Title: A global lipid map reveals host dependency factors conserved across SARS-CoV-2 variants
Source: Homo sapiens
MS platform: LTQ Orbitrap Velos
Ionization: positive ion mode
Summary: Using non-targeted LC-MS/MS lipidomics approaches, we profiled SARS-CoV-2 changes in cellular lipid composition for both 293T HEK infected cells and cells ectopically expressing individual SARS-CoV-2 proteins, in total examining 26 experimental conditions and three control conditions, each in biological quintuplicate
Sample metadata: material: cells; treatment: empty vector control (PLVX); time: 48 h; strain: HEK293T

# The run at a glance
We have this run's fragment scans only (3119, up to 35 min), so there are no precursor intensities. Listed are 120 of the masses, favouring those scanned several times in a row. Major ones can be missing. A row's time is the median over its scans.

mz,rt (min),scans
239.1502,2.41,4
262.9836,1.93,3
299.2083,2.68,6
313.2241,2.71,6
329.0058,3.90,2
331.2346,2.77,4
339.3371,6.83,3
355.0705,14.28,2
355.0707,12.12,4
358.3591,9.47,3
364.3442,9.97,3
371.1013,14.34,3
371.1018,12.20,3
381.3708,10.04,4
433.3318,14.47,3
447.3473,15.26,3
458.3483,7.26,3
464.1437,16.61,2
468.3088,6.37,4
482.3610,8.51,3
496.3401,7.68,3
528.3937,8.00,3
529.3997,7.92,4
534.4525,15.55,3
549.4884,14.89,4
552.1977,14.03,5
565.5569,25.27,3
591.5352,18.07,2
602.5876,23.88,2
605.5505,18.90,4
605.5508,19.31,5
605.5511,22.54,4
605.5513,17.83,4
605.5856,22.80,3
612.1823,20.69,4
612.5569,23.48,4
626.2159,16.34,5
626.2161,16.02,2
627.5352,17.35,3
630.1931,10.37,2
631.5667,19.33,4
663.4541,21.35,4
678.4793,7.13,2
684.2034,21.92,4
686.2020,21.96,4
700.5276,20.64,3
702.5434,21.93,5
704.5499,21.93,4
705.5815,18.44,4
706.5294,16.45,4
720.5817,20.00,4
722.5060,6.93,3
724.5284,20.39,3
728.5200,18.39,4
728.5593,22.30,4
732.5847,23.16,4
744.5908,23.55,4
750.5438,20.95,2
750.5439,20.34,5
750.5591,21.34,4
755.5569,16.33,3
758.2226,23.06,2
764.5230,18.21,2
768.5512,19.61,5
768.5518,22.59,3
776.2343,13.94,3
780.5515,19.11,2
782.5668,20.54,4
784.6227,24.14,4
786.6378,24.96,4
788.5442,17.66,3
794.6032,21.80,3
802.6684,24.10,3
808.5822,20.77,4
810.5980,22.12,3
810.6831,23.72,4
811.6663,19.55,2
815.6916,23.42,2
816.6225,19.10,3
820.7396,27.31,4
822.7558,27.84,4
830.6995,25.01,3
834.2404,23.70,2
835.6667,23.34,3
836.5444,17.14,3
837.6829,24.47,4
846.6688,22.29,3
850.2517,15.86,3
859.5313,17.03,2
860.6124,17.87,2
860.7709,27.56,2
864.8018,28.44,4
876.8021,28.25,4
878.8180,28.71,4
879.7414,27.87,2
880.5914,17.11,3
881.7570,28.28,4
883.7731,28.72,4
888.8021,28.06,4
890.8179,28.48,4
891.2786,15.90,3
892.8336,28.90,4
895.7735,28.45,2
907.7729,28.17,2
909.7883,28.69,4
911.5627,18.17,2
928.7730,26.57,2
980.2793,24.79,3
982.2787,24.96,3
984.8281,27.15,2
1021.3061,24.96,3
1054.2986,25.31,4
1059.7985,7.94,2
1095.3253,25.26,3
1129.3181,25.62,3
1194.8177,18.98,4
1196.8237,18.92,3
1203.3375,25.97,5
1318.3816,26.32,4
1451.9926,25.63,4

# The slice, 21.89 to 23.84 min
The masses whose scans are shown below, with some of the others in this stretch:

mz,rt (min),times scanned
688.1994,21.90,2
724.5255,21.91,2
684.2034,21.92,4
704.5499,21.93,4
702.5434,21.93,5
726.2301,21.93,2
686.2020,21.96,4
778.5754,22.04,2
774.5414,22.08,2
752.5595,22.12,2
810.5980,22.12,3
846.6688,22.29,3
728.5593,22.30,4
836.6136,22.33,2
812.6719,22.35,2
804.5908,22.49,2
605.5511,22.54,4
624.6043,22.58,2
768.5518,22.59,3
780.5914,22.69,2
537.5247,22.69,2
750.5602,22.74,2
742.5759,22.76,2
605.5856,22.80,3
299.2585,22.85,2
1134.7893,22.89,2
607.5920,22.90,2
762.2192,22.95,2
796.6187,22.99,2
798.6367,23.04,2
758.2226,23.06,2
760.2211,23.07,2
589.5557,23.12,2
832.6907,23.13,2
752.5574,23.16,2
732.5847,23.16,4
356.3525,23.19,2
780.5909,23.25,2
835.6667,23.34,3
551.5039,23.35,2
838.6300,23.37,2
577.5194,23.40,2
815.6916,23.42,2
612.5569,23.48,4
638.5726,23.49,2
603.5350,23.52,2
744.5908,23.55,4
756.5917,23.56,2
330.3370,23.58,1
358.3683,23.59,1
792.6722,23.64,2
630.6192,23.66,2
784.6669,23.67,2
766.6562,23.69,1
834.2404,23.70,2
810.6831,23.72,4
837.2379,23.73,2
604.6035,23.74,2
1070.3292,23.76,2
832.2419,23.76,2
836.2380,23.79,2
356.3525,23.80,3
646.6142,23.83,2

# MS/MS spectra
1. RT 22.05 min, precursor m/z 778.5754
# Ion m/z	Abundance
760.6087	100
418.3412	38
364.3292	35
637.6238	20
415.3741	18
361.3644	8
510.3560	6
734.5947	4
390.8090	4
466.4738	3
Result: Tentative composition C45H81NO7P+. Much of the strong signal is not assigned to this ion.

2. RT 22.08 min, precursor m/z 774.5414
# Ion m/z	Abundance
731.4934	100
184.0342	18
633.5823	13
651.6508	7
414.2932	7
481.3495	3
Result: Tentative composition C43H78NNaO7P+. This scan alone may not settle the call.

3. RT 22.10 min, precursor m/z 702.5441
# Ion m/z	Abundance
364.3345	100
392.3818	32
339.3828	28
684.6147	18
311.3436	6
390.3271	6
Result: Tentative composition C39H77NO7P+. This scan alone may not settle the call. Confidence 0.70.

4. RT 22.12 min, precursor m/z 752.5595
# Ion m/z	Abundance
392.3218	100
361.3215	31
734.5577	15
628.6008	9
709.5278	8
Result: Tentative composition C43H79NO7P+. Confidence 0.74.

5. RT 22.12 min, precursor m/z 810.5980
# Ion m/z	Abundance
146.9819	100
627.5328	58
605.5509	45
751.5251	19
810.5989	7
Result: Ion formula C44H86NNaO8P+; adduct and structure open. This scan alone may not settle the call. Confidence 0.92.
Peak formulas, by exact mass:
  810.5989 C44H86NNaO8P+ (precursor)
  751.5251 C41H77NaO8P+ (C3H9N lost)
  627.5328 C39H72NaO4+
  605.5509 C39H73O4+
  146.9819 C2H5NaO4P+

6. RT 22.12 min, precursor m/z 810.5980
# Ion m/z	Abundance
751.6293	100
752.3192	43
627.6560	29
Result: Ion formula C44H86NNaO8P+; adduct and structure open. This scan alone may not settle the call.

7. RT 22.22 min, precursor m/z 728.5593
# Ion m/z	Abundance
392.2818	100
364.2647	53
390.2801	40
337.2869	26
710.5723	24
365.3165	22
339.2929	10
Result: Tentative composition C41H79NO7P+.

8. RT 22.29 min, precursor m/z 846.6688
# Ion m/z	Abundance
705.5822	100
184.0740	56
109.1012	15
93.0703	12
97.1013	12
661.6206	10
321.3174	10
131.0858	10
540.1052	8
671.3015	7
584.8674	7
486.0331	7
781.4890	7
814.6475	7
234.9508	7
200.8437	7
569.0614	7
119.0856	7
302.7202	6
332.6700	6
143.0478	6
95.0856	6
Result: Low-mass fragments fit 131.0858 C10H11+, 119.0856 C9H11+, 109.1012 C8H13+, 97.1013 C7H13+, 95.0856 C7H11+, 93.0703 C7H9+. Formula: undetermined. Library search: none.

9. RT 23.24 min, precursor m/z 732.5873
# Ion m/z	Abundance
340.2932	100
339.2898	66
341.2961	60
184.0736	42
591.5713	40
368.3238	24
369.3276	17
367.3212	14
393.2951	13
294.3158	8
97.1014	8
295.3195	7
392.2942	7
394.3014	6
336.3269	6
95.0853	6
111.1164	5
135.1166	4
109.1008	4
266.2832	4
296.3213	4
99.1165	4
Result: Tentative composition C41H83NO7P+. Confidence 0.81. Class: Glycerophospholipids.
Peak formulas, by exact mass:
  591.5713 C39H75O3+
  367.3212 C23H43O3+
  339.2898 C21H39O3+
  336.3269 C22H42NO+
  294.3158 C20H40N+
  184.0736 C5H15NO4P+
  135.1166 C10H15+
  111.1164 C8H15+
  109.1008 C8H13+
  97.1014 C7H13+
  95.0853 C7H11+

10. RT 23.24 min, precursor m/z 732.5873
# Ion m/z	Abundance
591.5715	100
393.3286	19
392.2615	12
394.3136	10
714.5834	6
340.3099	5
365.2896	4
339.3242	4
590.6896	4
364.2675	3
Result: Tentative composition C41H83NO7P+. Confidence 0.79. Class: Glycerophospholipids. This scan alone may not settle the call.
Peak formulas, by exact mass:
  591.5715 C39H75O3+

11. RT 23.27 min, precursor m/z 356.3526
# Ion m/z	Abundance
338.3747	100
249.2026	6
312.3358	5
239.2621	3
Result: Ion formula C22H46NO2+; adduct and structure open. Much of the strong signal is not assigned to this ion.

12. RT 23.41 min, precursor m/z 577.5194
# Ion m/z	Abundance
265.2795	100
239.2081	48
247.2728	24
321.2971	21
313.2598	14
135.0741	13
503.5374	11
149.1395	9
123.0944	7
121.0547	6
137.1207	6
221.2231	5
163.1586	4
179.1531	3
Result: Tentative composition C37H69O4+. This scan alone may not settle the call. Much of the strong signal is not assigned to this ion.

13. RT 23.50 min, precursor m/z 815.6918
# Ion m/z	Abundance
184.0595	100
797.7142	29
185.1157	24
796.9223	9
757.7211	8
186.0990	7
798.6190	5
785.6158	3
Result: Tentative composition C47H94N2O6P+. What was isolated is the M+2 isotope of that ion.

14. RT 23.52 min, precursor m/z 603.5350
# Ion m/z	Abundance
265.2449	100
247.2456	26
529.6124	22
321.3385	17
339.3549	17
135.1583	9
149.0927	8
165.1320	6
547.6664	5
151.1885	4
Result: Tentative composition C39H71O4+. Much of the strong signal is not assigned to this ion.

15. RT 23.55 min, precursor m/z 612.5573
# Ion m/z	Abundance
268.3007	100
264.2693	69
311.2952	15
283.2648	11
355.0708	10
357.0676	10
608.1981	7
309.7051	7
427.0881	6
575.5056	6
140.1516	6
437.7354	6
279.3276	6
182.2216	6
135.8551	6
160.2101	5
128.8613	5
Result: Ion formula C37H74NO5+; adduct and structure open. This scan alone may not settle the call. Confidence 0.98.
Peak formulas, by exact mass:
  311.2952 C20H39O2+
  268.3007 C18H38N+
  264.2693 C18H34N+

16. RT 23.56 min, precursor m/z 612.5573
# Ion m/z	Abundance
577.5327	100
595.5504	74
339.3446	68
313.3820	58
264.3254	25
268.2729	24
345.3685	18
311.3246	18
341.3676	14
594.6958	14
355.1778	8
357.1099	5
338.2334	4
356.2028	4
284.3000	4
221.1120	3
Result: Ion formula C37H74NO5+; adduct and structure open. This scan alone may not settle the call. Much of the strong signal is not assigned to this ion.

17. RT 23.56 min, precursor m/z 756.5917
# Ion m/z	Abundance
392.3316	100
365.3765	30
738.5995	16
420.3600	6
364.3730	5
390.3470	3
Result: Tentative composition C43H83NO7P+. Confidence 0.74.
Peak formulas, by exact mass:
  420.3600 C23H51NO3P+
  392.3316 C28H42N+

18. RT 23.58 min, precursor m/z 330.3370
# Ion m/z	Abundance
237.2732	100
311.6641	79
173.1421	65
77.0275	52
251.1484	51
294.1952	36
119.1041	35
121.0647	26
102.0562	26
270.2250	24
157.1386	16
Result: Likely formula C20H40O2 ([M+NH4]+, ion C20H44NO2+). Much of the strong signal is not assigned to this ion.

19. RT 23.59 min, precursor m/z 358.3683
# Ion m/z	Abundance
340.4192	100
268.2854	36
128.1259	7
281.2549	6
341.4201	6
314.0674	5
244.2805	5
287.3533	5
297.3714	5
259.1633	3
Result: Tentative composition C22H48NO2+. Much of the strong signal is not assigned to this ion.

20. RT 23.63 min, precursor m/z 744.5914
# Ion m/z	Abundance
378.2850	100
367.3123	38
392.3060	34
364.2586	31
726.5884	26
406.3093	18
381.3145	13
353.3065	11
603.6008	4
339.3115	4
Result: Tentative composition C42H83NO7P+. This scan alone may not settle the call.

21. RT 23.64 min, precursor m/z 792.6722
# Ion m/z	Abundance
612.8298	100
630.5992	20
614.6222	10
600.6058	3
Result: Tentative composition C48H90NO7+. Much of the strong signal is not assigned to this ion.

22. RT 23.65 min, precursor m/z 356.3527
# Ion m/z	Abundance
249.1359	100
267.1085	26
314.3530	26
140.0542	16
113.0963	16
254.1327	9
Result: Tentative composition C22H46NO2+.

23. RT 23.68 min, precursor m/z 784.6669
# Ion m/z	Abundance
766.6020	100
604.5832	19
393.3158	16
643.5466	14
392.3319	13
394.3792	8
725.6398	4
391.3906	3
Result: Tentative composition C46H90NO8+. Much of the strong signal is not assigned to this ion.

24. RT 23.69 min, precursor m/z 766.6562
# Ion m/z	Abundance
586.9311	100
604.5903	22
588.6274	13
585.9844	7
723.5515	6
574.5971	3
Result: Ion formula C46H88NO7+; adduct and structure open. This scan alone may not settle the call. Much of the strong signal is not assigned to this ion.

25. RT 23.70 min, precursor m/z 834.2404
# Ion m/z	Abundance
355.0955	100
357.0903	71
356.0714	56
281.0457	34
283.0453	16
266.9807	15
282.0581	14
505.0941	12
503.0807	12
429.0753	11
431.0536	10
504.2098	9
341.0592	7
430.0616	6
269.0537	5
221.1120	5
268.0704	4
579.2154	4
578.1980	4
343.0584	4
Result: Reads as siloxane background ion. This scan alone may not settle the call. Confidence 0.93.

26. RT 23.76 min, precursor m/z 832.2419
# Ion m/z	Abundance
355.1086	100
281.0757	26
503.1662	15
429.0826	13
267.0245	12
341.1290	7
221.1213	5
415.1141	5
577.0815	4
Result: Reads as siloxane background ion. This scan alone may not settle the call. Confidence 0.93.

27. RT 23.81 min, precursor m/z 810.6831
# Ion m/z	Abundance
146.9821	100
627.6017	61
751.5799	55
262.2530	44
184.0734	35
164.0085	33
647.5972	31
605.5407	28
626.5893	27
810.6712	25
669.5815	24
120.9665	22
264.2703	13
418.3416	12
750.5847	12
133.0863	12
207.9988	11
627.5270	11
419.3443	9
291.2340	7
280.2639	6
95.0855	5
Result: Low-mass fragments fit 133.0863 C6H13O3+, 95.0855 C7H11+. Formula: undetermined. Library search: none.

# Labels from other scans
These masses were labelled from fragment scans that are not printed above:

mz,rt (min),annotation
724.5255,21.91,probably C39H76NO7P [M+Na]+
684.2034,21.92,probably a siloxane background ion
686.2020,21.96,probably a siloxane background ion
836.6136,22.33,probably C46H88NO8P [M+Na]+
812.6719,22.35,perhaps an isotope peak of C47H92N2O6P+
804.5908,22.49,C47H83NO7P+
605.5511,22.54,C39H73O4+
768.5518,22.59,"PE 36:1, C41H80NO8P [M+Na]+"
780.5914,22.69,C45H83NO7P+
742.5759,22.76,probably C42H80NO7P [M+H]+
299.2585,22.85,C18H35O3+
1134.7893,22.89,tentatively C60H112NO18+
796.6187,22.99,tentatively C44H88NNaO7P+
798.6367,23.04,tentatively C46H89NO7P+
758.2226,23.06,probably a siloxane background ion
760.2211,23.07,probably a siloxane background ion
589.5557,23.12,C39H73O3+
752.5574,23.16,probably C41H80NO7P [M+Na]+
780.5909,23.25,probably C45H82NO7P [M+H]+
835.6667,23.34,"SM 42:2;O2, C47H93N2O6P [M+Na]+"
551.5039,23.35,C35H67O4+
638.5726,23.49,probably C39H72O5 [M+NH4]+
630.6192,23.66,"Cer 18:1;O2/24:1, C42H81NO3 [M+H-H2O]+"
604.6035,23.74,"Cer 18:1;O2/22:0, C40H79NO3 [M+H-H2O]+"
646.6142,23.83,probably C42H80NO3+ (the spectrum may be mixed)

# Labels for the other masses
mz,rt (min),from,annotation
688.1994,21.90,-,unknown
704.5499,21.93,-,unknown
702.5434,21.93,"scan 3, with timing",probably [M+H]+ of the molecule that gives 724.5255 (C39H76NO7P)
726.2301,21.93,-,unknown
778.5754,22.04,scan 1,tentatively C45H81NO7P+ (the spectrum may be mixed)
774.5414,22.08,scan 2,tentatively C43H78NNaO7P+
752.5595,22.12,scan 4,tentatively C43H79NO7P+
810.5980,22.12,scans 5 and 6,probably C44H86NNaO8P+
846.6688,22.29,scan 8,unknown
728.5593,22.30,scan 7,tentatively C41H79NO7P+
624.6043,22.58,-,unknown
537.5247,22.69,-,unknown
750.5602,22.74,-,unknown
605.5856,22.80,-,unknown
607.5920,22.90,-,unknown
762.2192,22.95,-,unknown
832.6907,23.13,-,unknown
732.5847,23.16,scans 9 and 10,tentatively C41H83NO7P+
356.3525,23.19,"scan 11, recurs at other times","probably C22H46NO2+ (the spectrum may be mixed) (perhaps background, or a peak's tail)"
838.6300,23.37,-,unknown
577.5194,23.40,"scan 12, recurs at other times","tentatively C37H69O4+ (the spectrum may be mixed) (perhaps background, or a peak's tail)"
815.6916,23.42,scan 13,perhaps an isotope peak of C47H94N2O6P+
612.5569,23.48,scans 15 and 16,probably C37H74NO5+
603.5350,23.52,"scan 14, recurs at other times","tentatively C39H71O4+ (the spectrum may be mixed) (perhaps background, or a peak's tail)"
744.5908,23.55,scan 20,tentatively C42H83NO7P+
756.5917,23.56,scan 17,tentatively C43H83NO7P+
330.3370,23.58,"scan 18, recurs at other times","probably C20H40O2 [M+NH4]+ (the spectrum may be mixed) (perhaps background, or a peak's tail)"
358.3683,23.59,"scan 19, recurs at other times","tentatively C22H48NO2+ (the spectrum may be mixed) (perhaps background, or a peak's tail)"
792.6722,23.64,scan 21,tentatively C48H90NO7+ (the spectrum may be mixed)
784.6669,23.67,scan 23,tentatively C46H90NO8+ (the spectrum may be mixed)
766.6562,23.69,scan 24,probably C46H88NO7+ (the spectrum may be mixed)
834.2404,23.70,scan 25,probably a siloxane background ion
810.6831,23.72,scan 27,unknown
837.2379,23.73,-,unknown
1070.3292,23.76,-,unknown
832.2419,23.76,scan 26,probably a siloxane background ion
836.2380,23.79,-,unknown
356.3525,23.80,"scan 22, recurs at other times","tentatively C22H46NO2+ (perhaps background, or a peak's tail)"

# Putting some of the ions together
- At 21.91 min, 2 masses probably come from one molecule, C39H76NO7P: 724.5255 [M+Na]+ and 702.5434 [M+H]+.